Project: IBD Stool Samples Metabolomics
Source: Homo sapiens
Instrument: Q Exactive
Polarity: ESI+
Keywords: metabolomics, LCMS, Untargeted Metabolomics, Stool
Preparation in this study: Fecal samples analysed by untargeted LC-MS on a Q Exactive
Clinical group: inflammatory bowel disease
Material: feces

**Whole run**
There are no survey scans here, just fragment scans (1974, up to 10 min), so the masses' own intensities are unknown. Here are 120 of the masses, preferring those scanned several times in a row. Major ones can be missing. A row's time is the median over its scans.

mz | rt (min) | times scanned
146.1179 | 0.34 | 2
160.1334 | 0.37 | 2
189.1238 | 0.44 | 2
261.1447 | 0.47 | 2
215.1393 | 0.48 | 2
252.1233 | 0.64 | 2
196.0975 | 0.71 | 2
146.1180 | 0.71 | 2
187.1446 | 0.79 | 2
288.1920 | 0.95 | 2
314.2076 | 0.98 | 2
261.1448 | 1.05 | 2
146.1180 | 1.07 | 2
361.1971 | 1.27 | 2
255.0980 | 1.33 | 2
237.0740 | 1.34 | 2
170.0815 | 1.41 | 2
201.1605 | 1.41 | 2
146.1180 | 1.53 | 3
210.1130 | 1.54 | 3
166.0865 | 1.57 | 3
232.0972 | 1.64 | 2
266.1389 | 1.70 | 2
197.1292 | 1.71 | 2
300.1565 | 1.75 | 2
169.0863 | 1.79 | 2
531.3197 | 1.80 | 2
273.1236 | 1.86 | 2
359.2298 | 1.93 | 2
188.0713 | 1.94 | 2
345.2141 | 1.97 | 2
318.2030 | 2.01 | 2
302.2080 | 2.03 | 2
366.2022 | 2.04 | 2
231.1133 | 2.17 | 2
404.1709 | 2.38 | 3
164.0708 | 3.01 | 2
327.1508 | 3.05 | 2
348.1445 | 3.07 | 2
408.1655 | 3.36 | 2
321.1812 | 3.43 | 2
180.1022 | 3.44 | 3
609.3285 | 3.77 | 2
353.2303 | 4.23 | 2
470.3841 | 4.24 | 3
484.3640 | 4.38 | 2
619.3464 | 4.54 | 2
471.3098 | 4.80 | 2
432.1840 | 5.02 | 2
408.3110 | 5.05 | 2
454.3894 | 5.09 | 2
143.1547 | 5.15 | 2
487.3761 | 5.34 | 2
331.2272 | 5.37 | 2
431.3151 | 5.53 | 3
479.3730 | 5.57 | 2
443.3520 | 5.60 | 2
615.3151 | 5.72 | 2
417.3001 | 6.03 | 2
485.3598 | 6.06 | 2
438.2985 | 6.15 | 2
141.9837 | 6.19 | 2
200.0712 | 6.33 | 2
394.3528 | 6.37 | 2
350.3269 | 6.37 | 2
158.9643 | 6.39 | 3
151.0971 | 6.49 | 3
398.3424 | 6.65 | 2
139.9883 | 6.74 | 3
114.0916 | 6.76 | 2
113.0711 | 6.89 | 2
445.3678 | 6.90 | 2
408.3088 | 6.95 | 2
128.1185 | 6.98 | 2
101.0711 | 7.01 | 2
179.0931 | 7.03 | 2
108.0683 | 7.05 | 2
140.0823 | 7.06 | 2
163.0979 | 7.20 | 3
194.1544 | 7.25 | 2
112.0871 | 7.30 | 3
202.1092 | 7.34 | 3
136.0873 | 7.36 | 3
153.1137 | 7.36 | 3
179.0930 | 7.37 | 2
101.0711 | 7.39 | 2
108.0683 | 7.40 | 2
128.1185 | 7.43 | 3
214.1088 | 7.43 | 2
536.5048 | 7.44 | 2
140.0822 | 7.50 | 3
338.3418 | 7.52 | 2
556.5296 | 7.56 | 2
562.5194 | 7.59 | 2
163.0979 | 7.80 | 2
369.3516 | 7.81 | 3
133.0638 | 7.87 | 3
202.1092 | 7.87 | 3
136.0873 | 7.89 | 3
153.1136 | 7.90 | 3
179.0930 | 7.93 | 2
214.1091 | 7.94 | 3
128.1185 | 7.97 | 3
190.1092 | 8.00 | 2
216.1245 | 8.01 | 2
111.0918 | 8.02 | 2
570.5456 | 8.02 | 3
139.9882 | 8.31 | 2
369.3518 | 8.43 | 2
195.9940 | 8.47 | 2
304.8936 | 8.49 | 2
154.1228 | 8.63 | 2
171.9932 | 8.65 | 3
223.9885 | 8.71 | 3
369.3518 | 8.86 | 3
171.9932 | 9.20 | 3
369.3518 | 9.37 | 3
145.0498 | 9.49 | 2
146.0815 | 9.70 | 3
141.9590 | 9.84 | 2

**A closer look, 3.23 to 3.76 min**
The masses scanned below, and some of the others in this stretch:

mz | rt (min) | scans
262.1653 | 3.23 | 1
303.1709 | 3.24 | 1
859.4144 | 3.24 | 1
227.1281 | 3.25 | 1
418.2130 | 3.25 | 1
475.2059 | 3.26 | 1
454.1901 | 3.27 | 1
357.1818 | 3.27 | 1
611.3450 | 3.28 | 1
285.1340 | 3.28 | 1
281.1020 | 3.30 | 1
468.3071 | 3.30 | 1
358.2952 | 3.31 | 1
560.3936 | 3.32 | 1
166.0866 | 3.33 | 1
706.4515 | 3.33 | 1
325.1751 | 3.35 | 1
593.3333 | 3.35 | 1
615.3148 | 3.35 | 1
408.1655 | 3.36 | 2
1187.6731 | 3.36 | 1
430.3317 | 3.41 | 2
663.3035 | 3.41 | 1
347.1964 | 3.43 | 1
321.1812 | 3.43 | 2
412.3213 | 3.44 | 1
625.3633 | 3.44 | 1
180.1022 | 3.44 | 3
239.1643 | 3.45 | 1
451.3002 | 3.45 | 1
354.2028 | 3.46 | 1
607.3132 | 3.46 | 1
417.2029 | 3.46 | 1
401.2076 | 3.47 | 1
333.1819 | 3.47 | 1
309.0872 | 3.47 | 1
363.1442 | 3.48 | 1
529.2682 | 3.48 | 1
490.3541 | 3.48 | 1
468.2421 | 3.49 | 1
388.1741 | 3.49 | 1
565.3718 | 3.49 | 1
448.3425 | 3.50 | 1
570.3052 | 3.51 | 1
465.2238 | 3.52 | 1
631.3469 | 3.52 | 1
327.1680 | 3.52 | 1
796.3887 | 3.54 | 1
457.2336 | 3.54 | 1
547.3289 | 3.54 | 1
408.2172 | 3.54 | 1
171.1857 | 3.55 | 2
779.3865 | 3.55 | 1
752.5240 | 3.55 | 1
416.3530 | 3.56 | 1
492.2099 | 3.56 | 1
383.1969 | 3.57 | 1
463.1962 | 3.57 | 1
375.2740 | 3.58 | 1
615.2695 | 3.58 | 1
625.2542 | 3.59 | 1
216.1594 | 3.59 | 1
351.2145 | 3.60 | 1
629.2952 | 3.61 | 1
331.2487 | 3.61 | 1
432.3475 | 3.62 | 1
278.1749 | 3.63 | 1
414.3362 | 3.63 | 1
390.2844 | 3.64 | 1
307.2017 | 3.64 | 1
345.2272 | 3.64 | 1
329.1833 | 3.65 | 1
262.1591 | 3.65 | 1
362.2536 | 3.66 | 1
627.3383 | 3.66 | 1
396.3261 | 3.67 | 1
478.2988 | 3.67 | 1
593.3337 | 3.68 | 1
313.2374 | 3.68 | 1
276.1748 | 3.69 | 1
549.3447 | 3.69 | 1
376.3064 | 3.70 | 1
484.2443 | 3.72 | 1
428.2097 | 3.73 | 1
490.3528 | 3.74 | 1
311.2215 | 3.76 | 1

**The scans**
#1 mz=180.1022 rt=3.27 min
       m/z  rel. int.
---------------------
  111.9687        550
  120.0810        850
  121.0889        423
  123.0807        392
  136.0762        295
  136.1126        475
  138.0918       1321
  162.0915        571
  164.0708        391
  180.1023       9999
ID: Ion formula C10H14NO2+; adduct and structure open. May be an in-source fragment.
Assigned peaks:
  180.1023 C10H14NO2+ precursor
  164.0708 C9H10NO2+ (CH4 lost)
  162.0915 C10H12NO+ (H2O lost)
  138.0918 C8H12NO+ (C2H2O lost)
  136.1126 C9H14N+ (CO2 lost)
  136.0762 C8H10NO+ (C2H4O lost)
  123.0807 C8H11O+ (C2H3NO lost)
  121.0889 C8H11N+•
  120.0810 C8H10N+ (C2H4O2 lost)

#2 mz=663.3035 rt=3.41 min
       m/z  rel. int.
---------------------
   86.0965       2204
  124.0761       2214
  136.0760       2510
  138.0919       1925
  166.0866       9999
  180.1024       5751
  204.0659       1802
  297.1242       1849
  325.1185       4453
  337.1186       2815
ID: Likely formula C35H42N4O9 ([M+H]+, ion C35H43N4O9+).
Chance of each structure for C35H42N4O9 [M+H]+:
  COC(=O)C1C(=O)c2c([nH]c(Cc3[nH]c(C=O)c(C)c3CCO)c2C)C1c1[nH]c(CC2NC(=O)C(CCO)=C2C)c(C)c1CCC(=O)O (in silico) (13%)
  CC(=O)CCc1c(C2c3[nH]c(Cc4[nH]c(C=O)c(C)c4CCO)c(C)c3C(=O)C2C(=O)O)[nH]c(CC2NC(=O)C(C(O)CO)=C2C)c1C (3%)
  not listed (84%)
Assigned peaks:
  337.1186 C19H17N2O4+
  325.1185 C18H17N2O4+
  297.1242 C17H17N2O3+
  204.0659 C11H10NO3+
  180.1024 C10H14NO2+
  166.0866 C9H12NO2+
  138.0919 C8H12NO+
  136.0760 C8H10NO+
  124.0761 C7H10NO+
  86.0965 C5H12N+

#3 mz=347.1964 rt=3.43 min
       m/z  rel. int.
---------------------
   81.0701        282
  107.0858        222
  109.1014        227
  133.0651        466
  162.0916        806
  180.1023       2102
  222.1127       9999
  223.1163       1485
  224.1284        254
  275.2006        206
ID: Formula candidates: C19H27N2O4+, score 0.39.

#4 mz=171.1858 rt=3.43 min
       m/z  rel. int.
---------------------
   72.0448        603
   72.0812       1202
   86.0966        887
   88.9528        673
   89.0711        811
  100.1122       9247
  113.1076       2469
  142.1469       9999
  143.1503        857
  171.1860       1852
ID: Likely formula C10H22N2 ([M+H]+, ion C10H23N2+).
Chance of each structure for C10H22N2 [M+H]+:
  N,N,N',N'-tetraethylethene-1,2-diamine, CCN(C=CN(CC)CC)CC (17%)
  not listed (83%)
Assigned peaks:
  171.1860 C10H23N2+ precursor
  113.1076 C6H13N2+ (C4H10 lost)
  100.1122 C6H14N+ (C4H9N lost)
  86.0966 C5H12N+ (C5H11N lost)
  72.0812 C4H10N+ (C6H13N lost)

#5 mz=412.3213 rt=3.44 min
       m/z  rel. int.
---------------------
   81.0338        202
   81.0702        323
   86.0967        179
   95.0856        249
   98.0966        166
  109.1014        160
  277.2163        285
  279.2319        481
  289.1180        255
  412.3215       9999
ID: Tentative composition C27H42NO2+.
Assigned peaks:
  412.3215 C27H42NO2+ precursor
  279.2319 C18H31O2+ (C9H11N lost)
  277.2163 C18H29O2+ (C9H13N lost)
  109.1014 C8H13+
  98.0966 C6H12N+
  95.0856 C7H11+
  86.0967 C5H12N+
  81.0702 C6H9+
  81.0338 C5H5O+

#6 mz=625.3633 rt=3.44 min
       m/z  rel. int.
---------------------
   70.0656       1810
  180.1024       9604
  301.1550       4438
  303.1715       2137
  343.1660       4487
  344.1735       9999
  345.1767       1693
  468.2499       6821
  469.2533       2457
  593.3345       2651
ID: Likely formula C34H48N4O7 ([M+H]+, ion C34H49N4O7+). Likely class: Tetrapyrroles and derivatives.
Assigned peaks:
  593.3345 C33H45N4O6+ (CH4O lost)
  468.2499 C26H34N3O5+ (C8H15NO2 lost)
  344.1735 C19H24N2O4+•
  343.1660 C19H23N2O4+
  303.1715 C17H23N2O3+
  301.1550 C17H21N2O3+
  180.1024 C10H14NO2+
  70.0656 C4H8N+

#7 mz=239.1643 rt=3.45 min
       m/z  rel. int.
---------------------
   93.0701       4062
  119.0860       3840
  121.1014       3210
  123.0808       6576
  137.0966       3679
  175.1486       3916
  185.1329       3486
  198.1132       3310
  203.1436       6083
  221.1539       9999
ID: Ion formula C14H23O3+; adduct and structure open.
Assigned peaks:
  221.1539 C14H21O2+ (H2O lost)
  203.1436 C14H19O+ (2 H2O lost)
  185.1329 C14H17+ (3 H2O lost)
  175.1486 C13H19+ (CH2O2 + H2O lost)
  137.0966 C9H13O+ (C5H10O2 lost)
  123.0808 C8H11O+ (C6H12O2 lost)
  121.1014 C9H13+ (C5H10O3 lost)
  119.0860 C9H11+ (C5H12O3 lost)
  93.0701 C7H9+ (C7H14O3 lost)

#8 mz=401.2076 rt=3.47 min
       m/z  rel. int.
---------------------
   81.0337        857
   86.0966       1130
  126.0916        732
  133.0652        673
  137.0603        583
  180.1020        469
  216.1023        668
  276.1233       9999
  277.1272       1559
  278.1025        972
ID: Ion formula C22H29N2O5+; adduct and structure open.
Assigned peaks:
  278.1025 C14H16NO5+ (C8H13N lost)
  276.1233 C15H18NO4+ (C7H11NO lost)
  216.1023 C13H14NO2+ (C9H15NO3 lost)
  180.1020 C10H14NO2+
  137.0603 C8H9O2+
  133.0652 C9H9O+
  126.0916 C7H12NO+
  86.0966 C5H12N+
  81.0337 C5H5O+

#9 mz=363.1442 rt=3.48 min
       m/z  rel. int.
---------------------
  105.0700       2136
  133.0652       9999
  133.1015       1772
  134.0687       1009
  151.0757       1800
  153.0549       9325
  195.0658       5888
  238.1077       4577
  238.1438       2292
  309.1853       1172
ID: Ion formula C19H23O7+; adduct and structure open.
Assigned peaks:
  195.0658 C10H11O4+ (C9H12O3 lost)
  153.0549 C8H9O3+
  151.0757 C9H11O2+
  133.1015 C10H13+
  133.0652 C9H9O+
  105.0700 C8H9+

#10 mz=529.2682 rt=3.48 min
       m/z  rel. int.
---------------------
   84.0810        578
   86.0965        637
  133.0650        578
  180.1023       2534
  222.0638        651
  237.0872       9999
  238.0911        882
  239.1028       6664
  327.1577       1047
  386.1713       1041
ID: By mass alone: 86.0965 C5H12N+, 84.0810 C5H10N+.

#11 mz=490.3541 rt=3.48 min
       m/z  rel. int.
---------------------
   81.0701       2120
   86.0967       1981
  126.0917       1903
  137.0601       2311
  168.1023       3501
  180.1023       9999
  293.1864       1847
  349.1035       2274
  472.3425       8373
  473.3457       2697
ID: Tentative composition C29H48NO5+.
Assigned peaks:
  472.3425 C29H46NO4+ (H2O lost)
  180.1023 C10H14NO2+
  168.1023 C9H14NO2+
  137.0601 C8H9O2+
  126.0917 C7H12NO+
  86.0967 C5H12N+
  81.0701 C6H9+

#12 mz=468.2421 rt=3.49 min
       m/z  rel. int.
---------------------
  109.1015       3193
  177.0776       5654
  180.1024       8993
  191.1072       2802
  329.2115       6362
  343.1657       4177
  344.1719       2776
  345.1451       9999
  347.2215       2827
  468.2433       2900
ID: By mass alone: 109.1015 C8H13+.

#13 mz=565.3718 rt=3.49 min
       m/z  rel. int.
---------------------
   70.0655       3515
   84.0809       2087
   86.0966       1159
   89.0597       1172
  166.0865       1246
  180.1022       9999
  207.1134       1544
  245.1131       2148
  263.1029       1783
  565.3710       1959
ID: By mass alone: 89.0597 C4H9O2+, 86.0966 C5H12N+, 84.0809 C5H10N+, 70.0655 C4H8N+.

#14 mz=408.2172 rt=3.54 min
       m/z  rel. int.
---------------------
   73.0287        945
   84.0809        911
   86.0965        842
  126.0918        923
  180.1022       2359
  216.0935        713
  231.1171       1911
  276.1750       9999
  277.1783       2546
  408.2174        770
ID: Precursor ion composition C25H30NO4+; no structure assigned.
Assigned peaks:
  408.2174 C25H30NO4+ precursor
  276.1750 C20H22N+ (C5H8O4 lost)
  231.1171 C18H15+ (C7H15NO4 lost)
  180.1022 C10H14NO2+
  126.0918 C7H12NO+
  86.0965 C5H12N+
  84.0809 C5H10N+
  73.0287 C3H5O2+

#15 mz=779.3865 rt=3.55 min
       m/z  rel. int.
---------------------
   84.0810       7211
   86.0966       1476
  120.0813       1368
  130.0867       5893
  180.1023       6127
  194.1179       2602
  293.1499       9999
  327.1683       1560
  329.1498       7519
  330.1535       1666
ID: By mass alone: 130.0867 C6H12NO2+, 120.0813 C8H10N+, 86.0966 C5H12N+, 84.0810 C5H10N+.

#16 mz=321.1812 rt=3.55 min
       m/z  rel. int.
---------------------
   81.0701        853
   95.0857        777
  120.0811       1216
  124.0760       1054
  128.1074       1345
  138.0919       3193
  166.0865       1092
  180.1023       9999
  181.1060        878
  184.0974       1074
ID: Likely formula C17H24N2O4 ([M+H]+, ion C17H25N2O4+).
Assigned peaks:
  184.0974 C9H14NO3+ (C8H11NO lost)
  180.1023 C10H14NO2+ (C7H11NO2 lost)
  166.0865 C9H12NO2+ (C8H13NO2 lost)
  138.0919 C8H12NO+ (C9H13NO3 lost)
  128.1074 C7H14NO+ (C10H11NO3 lost)
  124.0760 C7H10NO+ (C10H15NO3 lost)
  120.0811 C8H10N+
  95.0857 C7H11+
  81.0701 C6H9+

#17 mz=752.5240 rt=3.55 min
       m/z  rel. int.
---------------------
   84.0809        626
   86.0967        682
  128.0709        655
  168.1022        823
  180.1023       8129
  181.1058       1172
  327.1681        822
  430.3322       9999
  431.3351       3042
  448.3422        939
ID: By mass alone: 128.0709 C6H10NO2+, 86.0967 C5H12N+, 84.0809 C5H10N+.

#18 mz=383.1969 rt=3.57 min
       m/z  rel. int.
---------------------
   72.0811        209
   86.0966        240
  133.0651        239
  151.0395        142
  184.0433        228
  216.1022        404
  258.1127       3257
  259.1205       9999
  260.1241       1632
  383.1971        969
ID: Tentative composition C22H27N2O4+.
Assigned peaks:
  383.1971 C22H27N2O4+ precursor
  259.1205 C15H17NO3+•
  258.1127 C15H16NO3+ (C7H11NO lost)
  216.1022 C13H14NO2+ (C9H13NO2 lost)

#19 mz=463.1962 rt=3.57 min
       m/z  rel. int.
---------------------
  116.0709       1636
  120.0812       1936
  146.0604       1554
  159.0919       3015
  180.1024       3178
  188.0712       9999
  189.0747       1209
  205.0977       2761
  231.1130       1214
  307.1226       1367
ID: Likely formula C25H26N4O5 ([M+H]+, ion C25H27N4O5+). Likely class: Carboxylic acids and derivatives.
Chance of each structure for C25H26N4O5 [M+H]+:
  O=C1CCC(C(=O)NC(Cc2ccccc2)C(=O)NC(Cc2c[nH]c3ccccc23)C(=O)O)N1 (in silico) (18%)
  O=C(CCC1NC(=O)C(Cc2ccccc2)NC1=O)NC(Cc1c[nH]c2ccccc12)C(=O)O (10%)
  not listed (72%)
Assigned peaks:
  307.1226 C22H15N2+
  231.1130 C13H15N2O2+
  205.0977 C11H13N2O2+
  188.0712 C11H10NO2+
  180.1024 C10H14NO2+
  159.0919 C10H11N2+
  146.0604 C9H8NO+
  120.0812 C8H10N+
  116.0709 C5H10NO2+

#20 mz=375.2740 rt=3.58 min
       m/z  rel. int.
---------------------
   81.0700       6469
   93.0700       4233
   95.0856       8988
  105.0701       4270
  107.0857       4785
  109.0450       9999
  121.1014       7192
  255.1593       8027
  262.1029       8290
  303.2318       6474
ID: By mass alone: 121.1014 C9H13+, 107.0857 C8H11+, 105.0701 C8H9+, 95.0856 C7H11+, 93.0700 C7H9+, 81.0700 C6H9+.

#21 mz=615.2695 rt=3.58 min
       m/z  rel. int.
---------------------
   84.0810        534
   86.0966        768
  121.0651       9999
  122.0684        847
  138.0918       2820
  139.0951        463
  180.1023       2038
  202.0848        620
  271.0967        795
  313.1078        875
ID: By mass alone: 138.0918 C8H12NO+, 121.0651 C8H9O+, 86.0966 C5H12N+, 84.0810 C5H10N+. Formula candidates: C27H43N4O10S+, score 0.09.

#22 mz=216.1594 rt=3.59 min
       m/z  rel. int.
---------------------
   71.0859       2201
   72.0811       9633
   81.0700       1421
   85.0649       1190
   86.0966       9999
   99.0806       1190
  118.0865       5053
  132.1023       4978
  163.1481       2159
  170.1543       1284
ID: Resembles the [M+H]+ spectrum of a known compound (CCCCCCCCC(=O)NC(CCC)C(=O)O, m/z 258.2064); the precursor differs by -C3H6. So [M+H]+ of C11H21NO3. The link is tentative.
Assigned peaks:
  170.1543 C10H20NO+ (CH2O2 lost)
  132.1023 C6H14NO2+ (C5H8O lost)
  118.0865 C5H12NO2+ (C6H10O lost)
  99.0806 C6H11O+ (C5H11NO2 lost)
  86.0966 C5H12N+ (C6H10O3 lost)
  85.0649 C5H9O+ (C6H13NO2 lost)
  81.0700 C6H9+ (C5H13NO3 lost)
  72.0811 C4H10N+ (C7H12O3 lost)
  71.0859 C5H11+ (C6H11NO3 lost)

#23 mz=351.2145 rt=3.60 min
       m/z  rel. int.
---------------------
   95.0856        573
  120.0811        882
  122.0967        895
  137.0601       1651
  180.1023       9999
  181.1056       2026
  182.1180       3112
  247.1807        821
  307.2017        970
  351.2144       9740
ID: By mass alone: 137.0601 C8H9O2+, 122.0967 C8H12N+, 120.0811 C8H10N+, 95.0856 C7H11+.

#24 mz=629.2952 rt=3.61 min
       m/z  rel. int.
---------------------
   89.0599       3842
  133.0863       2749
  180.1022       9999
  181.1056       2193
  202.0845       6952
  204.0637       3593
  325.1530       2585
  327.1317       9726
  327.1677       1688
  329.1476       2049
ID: Tentative composition C33H42N4NaO7+.
Assigned peaks:
  329.1476 C16H22N2NaO4+
  325.1530 C17H22N2NaO3+
  204.0637 C9H11NNaO3+
  202.0845 C10H13NNaO2+
  180.1022 C10H14NO2+

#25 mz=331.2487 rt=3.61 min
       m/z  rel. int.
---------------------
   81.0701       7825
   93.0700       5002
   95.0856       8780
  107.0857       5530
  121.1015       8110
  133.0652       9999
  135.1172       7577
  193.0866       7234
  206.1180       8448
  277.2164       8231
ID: Likely formula C18H34O5 ([M+H]+, ion C18H35O5+).
Assigned peaks:
  277.2164 C18H29O2+ (3 H2O lost)
  135.1172 C10H15+
  133.0652 C9H9O+
  121.1015 C9H13+
  107.0857 C8H11+
  95.0856 C7H11+
  93.0700 C7H9+
  81.0701 C6H9+

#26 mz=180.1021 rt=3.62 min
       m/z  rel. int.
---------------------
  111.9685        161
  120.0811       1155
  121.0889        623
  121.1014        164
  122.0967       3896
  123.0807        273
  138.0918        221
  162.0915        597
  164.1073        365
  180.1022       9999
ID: Ion formula C10H14NO2+; adduct and structure open.
Assigned peaks:
  180.1022 C10H14NO2+ precursor
  162.0915 C10H12NO+ (H2O lost)
  138.0918 C8H12NO+ (C2H2O lost)
  123.0807 C8H11O+ (C2H3NO lost)
  122.0967 C8H12N+ (C2H2O2 lost)
  121.1014 C9H13+ (CHNO2 lost)
  121.0889 C8H11N+•
  120.0811 C8H10N+ (C2H4O2 lost)

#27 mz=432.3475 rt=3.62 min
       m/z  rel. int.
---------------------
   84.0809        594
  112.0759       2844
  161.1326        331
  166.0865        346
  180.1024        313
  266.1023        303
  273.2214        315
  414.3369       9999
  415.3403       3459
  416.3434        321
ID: Tentatively CC1CNC2C(C)C3C(CC4C5CCC6CC(O)CCC6(C)C5CCC43C)OC2(O)C1 or a related isomer (C27H45NO3, [M+H]+).
Chance of each structure for C27H45NO3 [M+H]+:
  CC1CNC2C(C)C3C(CC4C5CCC6CC(O)CCC6(C)C5CCC43C)OC2(O)C1 (35%)
  CC1CNC2(CC1O)OC1CC3C4CCC5CC(O)CCC5(C)C4CCC3(C)C1C2C (6%)
  Peimine, CC1CCC2N(C1)CC1C3CC4C(CC(O)C5CC(O)CCC54C)C3CCC1C2(C)O (3%)
  not listed (56%)
Assigned peaks:
  414.3369 C27H44NO2+ (H2O lost)
  112.0759 C6H10NO+
  84.0809 C5H10N+

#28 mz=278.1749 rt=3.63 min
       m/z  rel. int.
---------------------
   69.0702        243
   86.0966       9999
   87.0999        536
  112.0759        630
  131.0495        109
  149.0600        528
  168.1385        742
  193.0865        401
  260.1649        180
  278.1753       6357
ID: Likely O=C(CCCCc1ccc(O)c(O)c1)N1CCCCC1 (C16H23NO3, [M+H]+).
Chance of each structure for C16H23NO3 [M+H]+:
  O=C(CCCCc1ccc(O)c(O)c1)N1CCCCC1 (80%)
  not listed (20%)
Assigned peaks:
  278.1753 C16H24NO3+ precursor
  193.0865 C11H13O3+ (*C(=O)CCCCc1ccc(O)c(O)c1)
  168.1385 C10H18NO+ (*CCCCC(=O)N1CCCCC1)
  149.0600 C9H9O2+ (C7H15NO lost)
  112.0759 C6H10NO+ (*C(=O)N1CCCCC1)
  86.0966 C5H12N+ (*N1CCCCC1)

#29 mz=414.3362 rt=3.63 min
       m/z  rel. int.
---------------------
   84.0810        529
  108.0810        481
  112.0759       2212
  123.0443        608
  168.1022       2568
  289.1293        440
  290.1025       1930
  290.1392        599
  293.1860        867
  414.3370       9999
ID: Tentative composition C27H44NO2+.
Chance of each structure for C27H43NO2 [M+H]+:
  CC1C=CC2(NC1)OC1CC3C4CCC5CC(O)CCC5(C)C4CCC3(C)C1C2C (in silico) (7%)
  CC1CN=C(C(=O)C(C)C2CCC3C4CCC5CC(O)CCC5(C)C4CCC23C)C1 (5%)
  CC1CNC2=C(C1)OC1CC3C4CCC5CC(O)CCC5(C)C4CCC3(C)C1C2C (4%)
  not listed (84%)
Assigned peaks:
  414.3370 C27H44NO2+ precursor
  168.1022 C9H14NO2+
  123.0443 C7H7O2+
  112.0759 C6H10NO+
  108.0810 C7H10N+
  84.0810 C5H10N+

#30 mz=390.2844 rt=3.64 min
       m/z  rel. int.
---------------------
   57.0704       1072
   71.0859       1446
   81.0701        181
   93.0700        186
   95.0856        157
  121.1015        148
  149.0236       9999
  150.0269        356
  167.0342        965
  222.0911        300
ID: By mass alone: 71.0859 C5H11+, 57.0704 C4H9+.

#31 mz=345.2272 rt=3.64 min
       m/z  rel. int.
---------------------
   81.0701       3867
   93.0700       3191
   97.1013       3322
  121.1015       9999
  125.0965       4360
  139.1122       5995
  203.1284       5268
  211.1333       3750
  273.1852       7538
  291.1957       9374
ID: Likely formula C18H32O6 ([M+H]+, ion C18H33O6+).
Chance of each structure for C18H32O6 [M+H]+:
  delta14-9-PhytoF, CCC(O)C=CC(O)C1CC(O)C(CCCCCCCC(=O)O)O1 (13%)
  FA 18:2+4O, CCC(O)C1CC(O)C(C=CC(O)CCCCCCCC(=O)O)O1 (8%)
  delta10-13-PhytoF, CCC1OC(C(O)C=CC(O)CCCCCCCC(=O)O)CC1O (6%)
  delta14-10-PhytoF, CCC(O)C=CC1OC(C(O)CCCCCCCC(=O)O)CC1O (4%)
  not listed (69%)
Assigned peaks:
  291.1957 C18H27O3+ (3 H2O lost)
  273.1852 C18H25O2+
  211.1333 C12H19O3+ (C6H14O3 lost)
  203.1284 C10H19O4+ (C8H14O2 lost)
  139.1122 C9H15O+
  125.0965 C8H13O+
  121.1015 C9H13+
  97.1013 C7H13+
  93.0700 C7H9+
  81.0701 C6H9+

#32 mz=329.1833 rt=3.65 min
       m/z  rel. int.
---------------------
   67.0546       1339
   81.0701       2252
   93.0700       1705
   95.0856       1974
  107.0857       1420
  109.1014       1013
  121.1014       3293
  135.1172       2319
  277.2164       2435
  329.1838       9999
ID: By mass alone: 135.1172 C10H15+, 121.1014 C9H13+, 109.1014 C8H13+, 107.0857 C8H11+, 95.0856 C7H11+, 93.0700 C7H9+, 81.0701 C6H9+, 67.0546 C5H7+.

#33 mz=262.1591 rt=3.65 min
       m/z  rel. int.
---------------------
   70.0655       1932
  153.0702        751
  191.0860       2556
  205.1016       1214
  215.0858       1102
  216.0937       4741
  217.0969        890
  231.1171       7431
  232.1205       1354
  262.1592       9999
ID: Tentatively Norcyclobenzaprine, CNCCC=C1c2ccccc2C=Cc2ccccc21 or a related isomer (C19H19N, [M+H]+). Likely class: Dibenzocycloheptenes.
Chance of each structure for C19H19N [M+H]+:
  Norcyclobenzaprine, CNCCC=C1c2ccccc2C=Cc2ccccc21 (24%)
  CNCCC=C1C=c2ccccc2=Cc2ccccc21 (10%)
  CNCC=CC12CC(c3ccccc31)c1ccccc12 (6%)
  not listed (60%)
Assigned peaks:
  262.1592 C19H20N+ precursor
  231.1171 C18H15+ (CH5N lost)
  216.0937 C17H12+•
  205.1016 C16H13+ (C3H7N lost)
  191.0860 C15H11+ (C4H9N lost)
  153.0702 C12H9+ (C7H11N lost)
  70.0655 C4H8N+ (C15H12 lost)

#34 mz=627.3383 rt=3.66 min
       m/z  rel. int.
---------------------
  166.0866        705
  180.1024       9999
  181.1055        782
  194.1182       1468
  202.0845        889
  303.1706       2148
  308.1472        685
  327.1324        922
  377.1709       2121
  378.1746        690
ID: Tentative composition C33H47N4O8+. Another ion of the same compound would help confirm this.
Assigned peaks:
  377.1709 C19H25N2O6+
  303.1706 C17H23N2O3+
  194.1182 C11H16NO2+
  180.1024 C10H14NO2+
  166.0866 C9H12NO2+

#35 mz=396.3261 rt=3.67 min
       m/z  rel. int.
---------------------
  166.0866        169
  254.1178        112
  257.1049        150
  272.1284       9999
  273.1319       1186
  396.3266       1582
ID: Tentative composition C27H42NO+. Another ion of the same compound would help confirm this. Some main peaks are unassigned, so the spectrum may be mixed.

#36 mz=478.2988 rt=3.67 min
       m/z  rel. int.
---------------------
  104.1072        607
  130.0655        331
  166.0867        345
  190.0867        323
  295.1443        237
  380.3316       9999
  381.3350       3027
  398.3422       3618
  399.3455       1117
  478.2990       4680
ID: Tentative composition C27H44NO4S+. Likely class: Steroids and steroid derivatives.
Assigned peaks:
  478.2990 C27H44NO4S+ precursor
  398.3422 C27H44NO+ (SO3 lost)
  380.3316 C27H42N+ (H2O4S lost)
  104.1072 C5H14NO+

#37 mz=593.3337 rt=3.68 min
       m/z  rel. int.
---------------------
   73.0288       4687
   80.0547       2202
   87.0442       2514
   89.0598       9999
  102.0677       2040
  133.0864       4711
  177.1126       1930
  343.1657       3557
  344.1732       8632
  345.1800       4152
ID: Likely formula C33H44N4O6 ([M+H]+, ion C33H45N4O6+). Likely class: Tetrapyrroles and derivatives. A better scan would help confirm this.
Chance of each structure for C33H44N4O6 [M+H]+:
  CCC1=C(C)C(Cc2[nH]c(C=C3N=C(CC4NC(=O)C(C)C4CC)C(C)=C3CCC(=O)O)c(CCC(=O)O)c2C)NC1=O (in silico) (13%)
  not listed (87%)
Assigned peaks:
  344.1732 C19H24N2O4+•
  343.1657 C19H23N2O4+
  87.0442 C4H7O2+
  73.0288 C3H5O2+

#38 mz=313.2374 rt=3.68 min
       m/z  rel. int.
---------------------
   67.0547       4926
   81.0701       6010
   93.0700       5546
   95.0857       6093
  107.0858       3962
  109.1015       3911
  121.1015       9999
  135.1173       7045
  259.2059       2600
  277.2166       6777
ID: Appears at about the same time as scan 25, and together they fit one molecule, C18H34O5, as [M+H]+ there and [M+H-H2O]+ here. So this ion is probably C18H33O4+.
Assigned peaks:
  277.2166 C18H29O2+ (2 H2O lost)
  259.2059 C18H27O+ (3 H2O lost)
  135.1173 C10H15+ (C8H18O4 lost)
  121.1015 C9H13+ (C9H20O4 lost)
  109.1015 C8H13+
  107.0858 C8H11+
  95.0857 C7H11+
  93.0700 C7H9+
  81.0701 C6H9+
  67.0547 C5H7+

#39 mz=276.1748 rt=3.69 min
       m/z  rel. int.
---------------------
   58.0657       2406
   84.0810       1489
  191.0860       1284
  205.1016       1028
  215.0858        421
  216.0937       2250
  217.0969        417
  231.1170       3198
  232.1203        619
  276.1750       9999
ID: Likely cyclobenzaprine, CN(C)CCC=C1c2ccccc2C=Cc2ccccc21 (C20H21N, [M+H]+). Likely class: Dibenzocycloheptenes.
Chance of each structure for C20H21N [M+H]+:
  cyclobenzaprine, CN(C)CCC=C1c2ccccc2C=Cc2ccccc21 (75%)
  not listed (25%)
Assigned peaks:
  276.1750 C20H22N+ precursor
  231.1170 C18H15+ (C2H7N lost)
  216.0937 C17H12+•
  205.1016 C16H13+ (*C=C1c2ccccc2C=Cc2ccccc21)
  191.0860 C15H11+ (C5H11N lost)
  84.0810 C5H10N+ (C15H12 lost)
  58.0657 C3H8N+ dimethyliminium

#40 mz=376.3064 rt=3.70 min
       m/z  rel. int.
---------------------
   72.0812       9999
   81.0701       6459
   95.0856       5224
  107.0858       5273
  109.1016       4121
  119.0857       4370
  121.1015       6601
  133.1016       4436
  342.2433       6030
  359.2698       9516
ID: Tentative composition C20H42NO5+. A better scan would help confirm this.
Assigned peaks:
  133.1016 C10H13+
  121.1015 C9H13+
  119.0857 C9H11+
  109.1016 C8H13+
  107.0858 C8H11+
  95.0856 C7H11+
  81.0701 C6H9+
  72.0812 C4H10N+

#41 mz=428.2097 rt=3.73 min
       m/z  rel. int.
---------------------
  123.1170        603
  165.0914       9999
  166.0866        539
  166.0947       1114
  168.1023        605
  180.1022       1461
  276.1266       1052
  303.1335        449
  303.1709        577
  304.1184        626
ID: Likely formula C21H33NO6S ([M+H]+, ion C21H34NO6S+). Likely class: Benzopyrans.
Chance of each structure for C21H33NO6S [M+H]+:
  Cc1c(C)c2c(c(C)c1O)CCC(C)(CCCC(C)C(=O)NCCS(=O)(=O)O)O2 (in silico) (18%)
  not listed (82%)
Assigned peaks:
  276.1266 C12H22NO4S+ (C9H12O2 lost)
  180.1022 C10H14NO2+
  168.1023 C9H14NO2+
  166.0866 C9H12NO2+
  165.0914 C10H13O2+
  123.1170 C9H15+

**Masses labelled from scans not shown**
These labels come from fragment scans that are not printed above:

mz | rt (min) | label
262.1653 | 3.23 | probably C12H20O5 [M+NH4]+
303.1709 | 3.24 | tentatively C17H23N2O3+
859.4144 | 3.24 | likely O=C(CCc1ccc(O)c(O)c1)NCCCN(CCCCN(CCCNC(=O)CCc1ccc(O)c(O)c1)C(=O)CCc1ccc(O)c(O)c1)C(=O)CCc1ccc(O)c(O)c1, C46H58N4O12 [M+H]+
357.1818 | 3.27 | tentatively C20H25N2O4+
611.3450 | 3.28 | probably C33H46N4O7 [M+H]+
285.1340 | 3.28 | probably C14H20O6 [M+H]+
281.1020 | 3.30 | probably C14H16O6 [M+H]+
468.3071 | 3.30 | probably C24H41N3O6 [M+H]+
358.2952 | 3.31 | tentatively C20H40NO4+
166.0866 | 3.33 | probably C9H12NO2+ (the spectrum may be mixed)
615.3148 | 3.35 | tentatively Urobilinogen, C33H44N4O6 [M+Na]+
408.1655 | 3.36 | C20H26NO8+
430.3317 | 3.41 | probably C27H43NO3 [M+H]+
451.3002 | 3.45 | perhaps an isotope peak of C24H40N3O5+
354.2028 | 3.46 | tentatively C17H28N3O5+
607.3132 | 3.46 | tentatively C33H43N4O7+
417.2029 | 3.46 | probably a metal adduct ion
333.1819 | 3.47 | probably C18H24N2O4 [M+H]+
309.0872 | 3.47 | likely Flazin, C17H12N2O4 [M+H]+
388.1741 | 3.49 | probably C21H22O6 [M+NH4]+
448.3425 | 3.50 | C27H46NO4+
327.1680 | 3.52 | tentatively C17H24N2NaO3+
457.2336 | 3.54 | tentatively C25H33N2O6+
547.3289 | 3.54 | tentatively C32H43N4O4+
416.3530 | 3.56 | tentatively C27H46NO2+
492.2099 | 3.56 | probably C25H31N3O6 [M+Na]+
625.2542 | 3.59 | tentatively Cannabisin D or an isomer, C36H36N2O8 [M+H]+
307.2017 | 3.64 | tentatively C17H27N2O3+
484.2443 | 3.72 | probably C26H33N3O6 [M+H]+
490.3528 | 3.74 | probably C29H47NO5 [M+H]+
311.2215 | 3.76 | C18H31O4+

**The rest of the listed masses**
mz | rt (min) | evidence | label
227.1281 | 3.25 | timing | probably [M+H-H2O]+ of the molecule that gives 262.1653 (C12H20O5)
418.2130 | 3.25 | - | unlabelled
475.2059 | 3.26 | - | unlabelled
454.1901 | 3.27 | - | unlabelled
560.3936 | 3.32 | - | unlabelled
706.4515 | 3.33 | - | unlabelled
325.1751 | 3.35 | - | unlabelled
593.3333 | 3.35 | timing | probably [M+H]+ of the molecule that gives 615.3148 (tentatively Urobilinogen)
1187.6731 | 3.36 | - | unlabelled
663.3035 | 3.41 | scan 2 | probably C35H42N4O9 [M+H]+
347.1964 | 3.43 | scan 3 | unlabelled
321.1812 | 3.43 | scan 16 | probably C17H24N2O4 [M+H]+
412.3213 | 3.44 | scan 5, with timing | probably [M+H-H2O]+ of the molecule that gives 430.3317 (C27H43NO3)
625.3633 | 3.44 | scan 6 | probably C34H48N4O7 [M+H]+
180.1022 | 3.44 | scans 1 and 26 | C10H14NO2+
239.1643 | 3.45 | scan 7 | C14H23O3+
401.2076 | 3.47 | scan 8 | C22H29N2O5+
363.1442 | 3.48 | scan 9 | C19H23O7+
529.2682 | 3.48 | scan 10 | unlabelled
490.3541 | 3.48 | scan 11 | tentatively C29H48NO5+
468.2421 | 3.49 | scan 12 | unlabelled
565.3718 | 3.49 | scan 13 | unlabelled
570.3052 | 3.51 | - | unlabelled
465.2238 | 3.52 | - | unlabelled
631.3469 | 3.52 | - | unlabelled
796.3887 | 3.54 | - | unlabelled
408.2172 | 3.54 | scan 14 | C25H30NO4+
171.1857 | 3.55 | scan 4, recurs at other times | probably C10H22N2 [M+H]+ (perhaps background, or a peak's tail)
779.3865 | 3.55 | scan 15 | unlabelled
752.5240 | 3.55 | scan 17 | unlabelled
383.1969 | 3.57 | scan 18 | tentatively C22H27N2O4+
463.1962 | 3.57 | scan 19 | probably C25H26N4O5 [M+H]+
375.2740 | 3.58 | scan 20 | unlabelled
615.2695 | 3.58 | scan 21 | unlabelled
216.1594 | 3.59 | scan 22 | probably C11H21NO3 [M+H]+
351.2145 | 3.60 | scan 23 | unlabelled
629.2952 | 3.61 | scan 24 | tentatively C33H42N4NaO7+
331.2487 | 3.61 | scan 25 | probably C18H34O5 [M+H]+
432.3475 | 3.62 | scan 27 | tentatively CC1CNC2C(C)C3C(CC4C5CCC6CC(O)CCC6(C)C5CCC43C)OC2(O)C1 or an isomer, C27H45NO3 [M+H]+
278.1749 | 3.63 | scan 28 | likely O=C(CCCCc1ccc(O)c(O)c1)N1CCCCC1, C16H23NO3 [M+H]+
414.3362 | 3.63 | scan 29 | tentatively C27H44NO2+
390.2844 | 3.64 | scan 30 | unlabelled
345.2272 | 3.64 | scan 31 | probably C18H32O6 [M+H]+
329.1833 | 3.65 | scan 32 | unlabelled
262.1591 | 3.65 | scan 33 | tentatively Norcyclobenzaprine or an isomer, C19H19N [M+H]+
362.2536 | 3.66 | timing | probably [M+NH4]+ of the molecule that gives 345.2272 (C18H32O6)
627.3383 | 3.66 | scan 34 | tentatively C33H47N4O8+
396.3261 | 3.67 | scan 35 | tentatively C27H42NO+ (the spectrum may be mixed)
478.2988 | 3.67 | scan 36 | tentatively C27H44NO4S+
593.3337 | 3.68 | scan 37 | probably C33H44N4O6 [M+H]+
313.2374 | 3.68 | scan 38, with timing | probably [M+H-H2O]+ of the molecule that gives 331.2487 (C18H34O5)
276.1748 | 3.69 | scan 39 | likely cyclobenzaprine, C20H21N [M+H]+
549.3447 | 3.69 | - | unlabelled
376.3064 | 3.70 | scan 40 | tentatively C20H42NO5+
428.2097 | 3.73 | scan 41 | probably C21H33NO6S [M+H]+

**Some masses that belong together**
- At 3.23 min, 2 masses probably come from one molecule, C12H20O5: 262.1653 [M+NH4]+ and 227.1281 [M+H-H2O]+.
- At 3.35 min, 2 masses probably come from one molecule, tentatively Urobilinogen (C33H44N4O6): 615.3148 [M+Na]+ and 593.3333 [M+H]+.
- At 3.41 min, 2 masses probably come from one molecule, C27H43NO3: 430.3317 [M+H]+ and 412.3213 [M+H-H2O]+.
- At 3.61 min, 2 masses probably come from one molecule, C18H34O5: 331.2487 [M+H]+ and 313.2374 [M+H-H2O]+.
- At 3.64 min, 2 masses probably come from one molecule, C18H32O6: 345.2272 [M+H]+ and 362.2536 [M+NH4]+.